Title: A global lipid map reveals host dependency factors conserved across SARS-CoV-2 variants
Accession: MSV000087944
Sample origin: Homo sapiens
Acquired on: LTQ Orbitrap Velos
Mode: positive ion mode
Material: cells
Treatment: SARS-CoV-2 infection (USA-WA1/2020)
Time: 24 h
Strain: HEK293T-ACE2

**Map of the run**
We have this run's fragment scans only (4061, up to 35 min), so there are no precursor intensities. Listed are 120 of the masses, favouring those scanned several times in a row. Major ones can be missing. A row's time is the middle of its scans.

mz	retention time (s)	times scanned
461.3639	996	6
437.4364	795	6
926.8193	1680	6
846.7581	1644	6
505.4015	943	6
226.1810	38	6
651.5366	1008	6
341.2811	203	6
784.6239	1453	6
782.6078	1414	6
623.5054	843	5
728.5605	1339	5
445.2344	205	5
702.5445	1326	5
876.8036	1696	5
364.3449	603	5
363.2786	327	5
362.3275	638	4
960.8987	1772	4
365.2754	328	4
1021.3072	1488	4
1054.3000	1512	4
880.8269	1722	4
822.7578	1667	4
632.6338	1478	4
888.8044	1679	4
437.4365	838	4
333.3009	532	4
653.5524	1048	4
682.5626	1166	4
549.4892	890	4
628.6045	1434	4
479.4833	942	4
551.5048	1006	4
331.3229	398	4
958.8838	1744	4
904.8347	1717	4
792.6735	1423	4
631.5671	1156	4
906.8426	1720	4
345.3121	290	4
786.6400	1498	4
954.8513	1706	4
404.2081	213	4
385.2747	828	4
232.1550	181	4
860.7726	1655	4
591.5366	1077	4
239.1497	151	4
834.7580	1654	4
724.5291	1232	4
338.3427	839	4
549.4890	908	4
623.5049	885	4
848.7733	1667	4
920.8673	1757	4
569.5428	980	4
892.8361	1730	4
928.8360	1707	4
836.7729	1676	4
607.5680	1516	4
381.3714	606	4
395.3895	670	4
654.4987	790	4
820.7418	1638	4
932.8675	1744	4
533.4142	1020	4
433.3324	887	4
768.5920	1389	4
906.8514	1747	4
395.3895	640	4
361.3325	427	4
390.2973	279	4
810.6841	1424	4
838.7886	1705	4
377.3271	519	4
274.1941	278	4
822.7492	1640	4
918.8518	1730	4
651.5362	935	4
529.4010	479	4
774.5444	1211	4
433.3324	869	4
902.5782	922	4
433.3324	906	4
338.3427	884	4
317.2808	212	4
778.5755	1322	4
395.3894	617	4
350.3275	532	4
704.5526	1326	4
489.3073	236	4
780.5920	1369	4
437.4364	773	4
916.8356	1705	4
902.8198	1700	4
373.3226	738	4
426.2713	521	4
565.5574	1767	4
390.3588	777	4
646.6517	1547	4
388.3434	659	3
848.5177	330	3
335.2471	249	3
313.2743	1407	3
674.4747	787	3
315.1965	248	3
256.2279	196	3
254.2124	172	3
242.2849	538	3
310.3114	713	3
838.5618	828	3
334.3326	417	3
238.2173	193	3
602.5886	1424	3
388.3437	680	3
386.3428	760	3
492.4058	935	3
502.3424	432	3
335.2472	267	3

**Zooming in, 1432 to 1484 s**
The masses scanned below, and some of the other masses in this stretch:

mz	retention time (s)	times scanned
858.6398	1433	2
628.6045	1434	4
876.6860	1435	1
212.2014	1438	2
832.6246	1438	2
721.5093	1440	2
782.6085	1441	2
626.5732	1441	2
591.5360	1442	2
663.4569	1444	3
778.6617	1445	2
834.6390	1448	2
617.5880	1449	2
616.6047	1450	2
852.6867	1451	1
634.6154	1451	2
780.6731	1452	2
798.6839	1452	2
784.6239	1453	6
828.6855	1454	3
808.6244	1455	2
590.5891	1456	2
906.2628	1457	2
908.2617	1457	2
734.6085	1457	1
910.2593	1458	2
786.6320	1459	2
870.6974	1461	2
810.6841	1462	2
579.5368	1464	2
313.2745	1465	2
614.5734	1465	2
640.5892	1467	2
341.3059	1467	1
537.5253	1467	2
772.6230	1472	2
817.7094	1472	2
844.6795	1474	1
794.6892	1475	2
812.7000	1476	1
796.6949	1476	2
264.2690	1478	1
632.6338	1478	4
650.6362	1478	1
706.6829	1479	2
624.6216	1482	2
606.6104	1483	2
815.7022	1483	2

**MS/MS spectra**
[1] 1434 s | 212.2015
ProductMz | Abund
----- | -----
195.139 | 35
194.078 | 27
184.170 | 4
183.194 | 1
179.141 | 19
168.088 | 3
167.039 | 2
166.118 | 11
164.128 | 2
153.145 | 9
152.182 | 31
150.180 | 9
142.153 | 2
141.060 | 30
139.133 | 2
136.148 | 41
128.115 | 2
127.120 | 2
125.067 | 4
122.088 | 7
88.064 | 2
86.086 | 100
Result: Tentative composition C13H26NO+. Much of the strong signal is not assigned to this ion.

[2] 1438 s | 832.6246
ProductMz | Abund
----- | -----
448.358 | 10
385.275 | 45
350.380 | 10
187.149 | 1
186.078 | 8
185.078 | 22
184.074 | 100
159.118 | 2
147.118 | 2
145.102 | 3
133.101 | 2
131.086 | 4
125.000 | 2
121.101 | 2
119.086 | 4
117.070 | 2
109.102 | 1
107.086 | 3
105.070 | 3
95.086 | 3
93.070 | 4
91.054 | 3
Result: Composition C49H87NO7P+; not identified further. Estimated probability 0.97.
Annotated peaks: 184.074 = C5H15NO4P+; 350.380 = C24H48N+; 385.275 = C25H37O3+

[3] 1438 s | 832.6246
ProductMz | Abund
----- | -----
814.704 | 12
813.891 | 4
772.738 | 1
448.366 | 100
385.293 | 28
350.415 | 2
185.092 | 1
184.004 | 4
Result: Composition C49H87NO7P+; not identified further. This scan alone may not settle the call.

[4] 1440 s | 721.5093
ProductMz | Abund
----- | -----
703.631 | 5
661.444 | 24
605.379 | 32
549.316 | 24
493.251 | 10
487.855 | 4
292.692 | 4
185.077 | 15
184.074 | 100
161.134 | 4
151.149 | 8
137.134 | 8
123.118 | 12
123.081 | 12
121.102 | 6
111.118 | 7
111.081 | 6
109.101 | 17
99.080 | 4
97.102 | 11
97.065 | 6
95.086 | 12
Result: Small ions: 151.149 C11H19+, 137.134 C10H17+, 123.118 C9H15+, 123.081 C8H11O+, 121.102 C9H13+, 111.118 C8H15+, 111.081 C7H11O+, 109.101 C8H13+, 97.102 C7H13+, 97.065 C6H9O+, 95.086 C7H11+.

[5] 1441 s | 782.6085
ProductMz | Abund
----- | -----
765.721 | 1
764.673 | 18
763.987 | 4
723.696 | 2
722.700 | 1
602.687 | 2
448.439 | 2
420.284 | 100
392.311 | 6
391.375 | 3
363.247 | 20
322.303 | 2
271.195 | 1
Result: Likely the lipid PE 40:2 (C45H86NO8P, [M+H-H2O]+). Estimated probability 0.71.

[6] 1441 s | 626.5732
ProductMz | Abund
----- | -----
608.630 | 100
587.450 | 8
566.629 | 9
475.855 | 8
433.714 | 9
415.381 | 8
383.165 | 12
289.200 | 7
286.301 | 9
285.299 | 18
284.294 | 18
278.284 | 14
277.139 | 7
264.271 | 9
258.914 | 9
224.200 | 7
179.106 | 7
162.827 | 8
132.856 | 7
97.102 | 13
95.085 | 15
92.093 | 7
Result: Tentative composition C38H76NO5+.

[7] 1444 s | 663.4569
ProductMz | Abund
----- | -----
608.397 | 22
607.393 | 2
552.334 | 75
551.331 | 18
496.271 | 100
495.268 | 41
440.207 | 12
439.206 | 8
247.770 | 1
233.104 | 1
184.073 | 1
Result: Likely Tris(2,4-di-tert-butylphenyl)phosphate, CC(C)(C)c1ccc(OP(=O)(Oc2ccc(C(C)(C)C)cc2C(C)(C)C)Oc2ccc(C(C)(C)C)cc2C(C)(C)C)c(C(C)(C)C)c1 (C42H63O4P, [M+H]+).

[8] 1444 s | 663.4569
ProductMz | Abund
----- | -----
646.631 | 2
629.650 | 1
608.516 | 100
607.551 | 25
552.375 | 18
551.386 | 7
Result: Composition C42H64O4P+; not identified further. This scan alone may not settle the call. Much of the strong signal is not assigned to this ion.

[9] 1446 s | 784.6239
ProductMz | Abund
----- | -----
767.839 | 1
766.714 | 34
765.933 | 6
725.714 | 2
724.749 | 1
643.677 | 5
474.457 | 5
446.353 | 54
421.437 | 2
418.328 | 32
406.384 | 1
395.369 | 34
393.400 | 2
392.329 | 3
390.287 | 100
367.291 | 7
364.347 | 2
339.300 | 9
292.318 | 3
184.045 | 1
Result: Tentative composition C45H87NO7P+. This scan alone may not settle the call.

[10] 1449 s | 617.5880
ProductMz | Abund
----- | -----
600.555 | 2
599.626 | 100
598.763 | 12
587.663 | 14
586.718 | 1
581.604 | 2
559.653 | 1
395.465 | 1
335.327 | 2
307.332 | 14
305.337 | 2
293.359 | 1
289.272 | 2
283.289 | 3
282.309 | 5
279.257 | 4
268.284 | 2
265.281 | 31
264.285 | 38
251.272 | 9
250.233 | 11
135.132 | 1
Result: Tentative composition C41H77O3+. This ion alone may not settle the call. Much of the strong signal is not assigned to this ion.

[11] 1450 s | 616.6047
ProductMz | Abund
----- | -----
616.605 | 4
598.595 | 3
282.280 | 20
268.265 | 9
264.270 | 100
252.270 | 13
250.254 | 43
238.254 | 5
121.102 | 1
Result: Cer 41:2;O2, C41H79NO3, [M+H-H2O]+; ceramide by its class-specific fragments. Sum composition; the individual chains are not resolved.
Annotated peaks: 238.254 = C16H32N+; 250.254 = C17H32N+; 252.270 = C17H34N+; 264.270 = C18H34N+; 268.265 = C17H34NO+; 282.280 = C18H36NO+; 616.605 = precursor

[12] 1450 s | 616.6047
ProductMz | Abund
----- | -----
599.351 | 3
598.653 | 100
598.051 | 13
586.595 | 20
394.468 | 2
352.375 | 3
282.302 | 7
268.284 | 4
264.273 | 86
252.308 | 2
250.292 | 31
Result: Composition C41H78NO2+; not identified further. This scan alone may not settle the call. Much of the strong signal is not assigned to this ion.

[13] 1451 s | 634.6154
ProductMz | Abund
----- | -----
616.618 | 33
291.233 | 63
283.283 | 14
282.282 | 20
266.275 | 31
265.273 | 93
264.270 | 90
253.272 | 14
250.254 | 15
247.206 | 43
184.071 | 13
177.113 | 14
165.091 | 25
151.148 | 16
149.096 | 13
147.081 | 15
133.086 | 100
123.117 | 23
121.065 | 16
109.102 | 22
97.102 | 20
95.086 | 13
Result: Appears at about the same time as scan 11, and the two masses fit one molecule, C41H79NO3, as [M+H-H2O]+ there and [M+H]+ here. Lipid: Cer 18:1;O2/23:1 (C41H79NO3, [M+H]+).
Annotated peaks: 95.086 = C7H11+; 97.102 = C7H13+; 109.102 = C8H13+; 121.065 = C8H9O+; 123.117 = C9H15+; 147.081 = C10H11O+; 149.096 = C10H13O+; 151.148 = C11H19+; 165.091 = C10H13O2+; 247.206 = C17H27O+; 250.254 = C17H32N+; 264.270 = C18H34N+; 291.233 = C19H31O2+

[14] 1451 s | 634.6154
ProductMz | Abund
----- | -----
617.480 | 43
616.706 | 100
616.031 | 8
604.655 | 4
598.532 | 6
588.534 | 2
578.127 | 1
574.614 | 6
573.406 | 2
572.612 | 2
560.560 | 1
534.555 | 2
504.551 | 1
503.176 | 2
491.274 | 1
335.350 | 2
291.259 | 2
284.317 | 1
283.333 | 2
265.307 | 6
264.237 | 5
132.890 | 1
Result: Comes out with scan 11, and the two masses fit one molecule, C41H79NO3, as [M+H-H2O]+ there and [M+H]+ here. That would make the ion C41H80NO3+.

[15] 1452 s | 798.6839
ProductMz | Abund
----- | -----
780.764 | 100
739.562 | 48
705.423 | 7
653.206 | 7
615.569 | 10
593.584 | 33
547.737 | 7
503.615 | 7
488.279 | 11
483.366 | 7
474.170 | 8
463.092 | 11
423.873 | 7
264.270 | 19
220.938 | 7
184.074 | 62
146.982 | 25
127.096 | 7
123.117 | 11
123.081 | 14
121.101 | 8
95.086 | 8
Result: Small ions: 123.117 C9H15+, 123.081 C8H11O+, 121.101 C9H13+, 95.086 C7H11+.

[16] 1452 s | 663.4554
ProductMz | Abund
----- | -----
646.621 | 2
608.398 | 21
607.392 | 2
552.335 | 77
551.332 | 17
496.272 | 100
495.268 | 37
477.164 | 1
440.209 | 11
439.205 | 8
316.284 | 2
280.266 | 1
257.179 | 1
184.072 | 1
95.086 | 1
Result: Likely Tris(2,4-di-tert-butylphenyl)phosphate, CC(C)(C)c1ccc(OP(=O)(Oc2ccc(C(C)(C)C)cc2C(C)(C)C)Oc2ccc(C(C)(C)C)cc2C(C)(C)C)c(C(C)(C)C)c1 (C42H63O4P, [M+H]+).

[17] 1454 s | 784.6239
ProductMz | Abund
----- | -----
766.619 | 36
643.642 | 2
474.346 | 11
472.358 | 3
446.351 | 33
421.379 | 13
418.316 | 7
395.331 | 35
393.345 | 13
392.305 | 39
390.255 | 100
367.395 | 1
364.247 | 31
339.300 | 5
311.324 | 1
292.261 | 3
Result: Tentative composition C45H87NO7P+.

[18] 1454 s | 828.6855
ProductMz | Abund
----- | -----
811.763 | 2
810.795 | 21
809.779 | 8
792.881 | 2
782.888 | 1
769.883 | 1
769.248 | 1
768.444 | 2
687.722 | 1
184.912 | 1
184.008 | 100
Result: Tentative composition C48H95NO7P+. This scan alone may not settle the call. Estimated probability 0.80.

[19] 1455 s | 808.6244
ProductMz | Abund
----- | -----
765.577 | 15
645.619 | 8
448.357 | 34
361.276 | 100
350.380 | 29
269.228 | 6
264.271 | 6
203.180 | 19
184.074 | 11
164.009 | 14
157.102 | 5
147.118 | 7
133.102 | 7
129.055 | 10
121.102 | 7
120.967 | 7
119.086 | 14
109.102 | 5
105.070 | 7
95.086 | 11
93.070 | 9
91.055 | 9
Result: Composition C47H87NO7P+; not identified further. Estimated probability 0.99. Class: Glycerophospholipids.
Annotated peaks: 91.055 = C7H7+; 93.070 = C7H9+; 95.086 = C7H11+; 105.070 = C8H9+; 109.102 = C8H13+; 119.086 = C9H11+; 121.102 = C9H13+; 129.055 = C6H9O3+; 133.102 = C10H13+; 147.118 = C11H15+; 157.102 = C12H13+; 184.074 = C5H15NO4P+; 203.180 = C15H23+; 264.271 = C18H34N+; 269.228 = C20H29+; 350.380 = C24H48N+; 361.276 = C23H37O3+; 448.357 = C24H51NO4P+; 645.619 = C43H81O3+

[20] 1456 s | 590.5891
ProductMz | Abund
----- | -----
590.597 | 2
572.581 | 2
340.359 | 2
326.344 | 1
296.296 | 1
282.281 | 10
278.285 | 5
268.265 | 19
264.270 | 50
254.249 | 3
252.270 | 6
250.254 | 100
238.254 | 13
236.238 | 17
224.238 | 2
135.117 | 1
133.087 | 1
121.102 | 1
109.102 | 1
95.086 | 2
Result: Level 3: Cer 39:1;O2 | C39H77NO3 | [M+H-H2O]+.
Annotated peaks: 236.238 = C16H30N+; 238.254 = C16H32N+; 250.254 = C17H32N+; 252.270 = C17H34N+; 264.270 = C18H34N+; 268.265 = C17H34NO+; 278.285 = C19H36N+; 282.281 = C18H36NO+

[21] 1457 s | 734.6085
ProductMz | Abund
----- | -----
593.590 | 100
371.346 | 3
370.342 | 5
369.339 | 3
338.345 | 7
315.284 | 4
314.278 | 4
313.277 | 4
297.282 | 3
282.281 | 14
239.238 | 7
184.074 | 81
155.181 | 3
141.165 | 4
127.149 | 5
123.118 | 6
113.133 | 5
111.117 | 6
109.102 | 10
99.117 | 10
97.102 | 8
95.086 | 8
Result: Composition C41H85NO7P+; not identified further. Estimated probability 0.99. Class: Glycerophospholipids.
Annotated peaks: 95.086 = C7H11+; 97.102 = C7H13+; 99.117 = C7H15+; 109.102 = C8H13+; 111.117 = C8H15+; 113.133 = C8H17+; 123.118 = C9H15+; 127.149 = C9H19+; 184.074 = C5H15NO4P+; 239.238 = C16H31O+; 282.281 = C18H36NO+; 593.590 = C39H77O3+

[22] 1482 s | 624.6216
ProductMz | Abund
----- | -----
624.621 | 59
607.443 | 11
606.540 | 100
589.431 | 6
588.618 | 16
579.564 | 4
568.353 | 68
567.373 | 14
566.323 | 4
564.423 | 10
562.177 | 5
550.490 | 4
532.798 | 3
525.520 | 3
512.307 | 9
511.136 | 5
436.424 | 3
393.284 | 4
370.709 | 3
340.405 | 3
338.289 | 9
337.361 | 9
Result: Tentative composition C40H80NO3+. What was isolated is the M+2 isotope of that ion.

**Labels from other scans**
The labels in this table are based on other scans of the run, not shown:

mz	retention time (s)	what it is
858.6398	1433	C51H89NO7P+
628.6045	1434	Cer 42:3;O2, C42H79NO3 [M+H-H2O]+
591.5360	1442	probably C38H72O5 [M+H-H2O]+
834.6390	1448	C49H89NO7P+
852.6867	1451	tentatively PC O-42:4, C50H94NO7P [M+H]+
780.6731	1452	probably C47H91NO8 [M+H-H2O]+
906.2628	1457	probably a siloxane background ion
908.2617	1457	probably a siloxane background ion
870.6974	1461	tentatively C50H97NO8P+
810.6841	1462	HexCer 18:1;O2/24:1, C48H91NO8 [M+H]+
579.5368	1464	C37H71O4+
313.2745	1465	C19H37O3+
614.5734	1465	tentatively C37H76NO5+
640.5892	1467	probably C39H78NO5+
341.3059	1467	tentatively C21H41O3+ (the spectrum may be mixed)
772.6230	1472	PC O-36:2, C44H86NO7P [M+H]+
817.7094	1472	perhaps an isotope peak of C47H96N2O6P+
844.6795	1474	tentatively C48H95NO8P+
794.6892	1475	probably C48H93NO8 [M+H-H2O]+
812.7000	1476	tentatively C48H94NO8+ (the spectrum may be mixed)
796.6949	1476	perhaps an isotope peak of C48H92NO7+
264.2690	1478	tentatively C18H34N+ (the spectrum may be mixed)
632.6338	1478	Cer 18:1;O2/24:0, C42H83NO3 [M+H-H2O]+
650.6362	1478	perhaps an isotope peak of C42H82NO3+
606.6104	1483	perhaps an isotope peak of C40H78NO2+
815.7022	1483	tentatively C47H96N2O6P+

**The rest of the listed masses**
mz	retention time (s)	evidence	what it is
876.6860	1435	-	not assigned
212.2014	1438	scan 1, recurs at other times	tentatively C13H26NO+ (the spectrum may be mixed) (perhaps background, or a peak's tail)
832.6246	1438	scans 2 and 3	C49H87NO7P+
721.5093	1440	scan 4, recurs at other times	not assigned (perhaps background, or a peak's tail)
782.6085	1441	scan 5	likely PE 40:2, C45H86NO8P [M+H-H2O]+
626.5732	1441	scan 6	tentatively C38H76NO5+
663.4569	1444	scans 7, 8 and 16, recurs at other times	likely Tris(2,4-di-tert-butylphenyl)phosphate, C42H63O4P [M+H]+, usually a lab contaminant (perhaps background, or a peak's tail)
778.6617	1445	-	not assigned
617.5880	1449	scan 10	tentatively C41H77O3+ (the spectrum may be mixed)
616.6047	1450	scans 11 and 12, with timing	probably [M+H-H2O]+ of the molecule that gives 634.6154 (Cer 18:1;O2/23:1)
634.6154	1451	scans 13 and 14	Cer 18:1;O2/23:1, C41H79NO3 [M+H]+
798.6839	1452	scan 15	not assigned
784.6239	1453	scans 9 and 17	tentatively C45H87NO7P+
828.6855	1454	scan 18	tentatively C48H95NO7P+
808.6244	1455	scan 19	C47H87NO7P+
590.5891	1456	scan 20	Cer 39:1;O2, C39H77NO3 [M+H-H2O]+
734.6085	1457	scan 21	C41H85NO7P+
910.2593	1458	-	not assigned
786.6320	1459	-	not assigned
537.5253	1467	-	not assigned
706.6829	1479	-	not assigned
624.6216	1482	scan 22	perhaps an isotope peak of C40H80NO3+

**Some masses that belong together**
- At 1451 s, 2 masses probably come from one molecule, Cer 18:1;O2/23:1 (C41H79NO3): 634.6154 [M+H]+ and 616.6047 [M+H-H2O]+.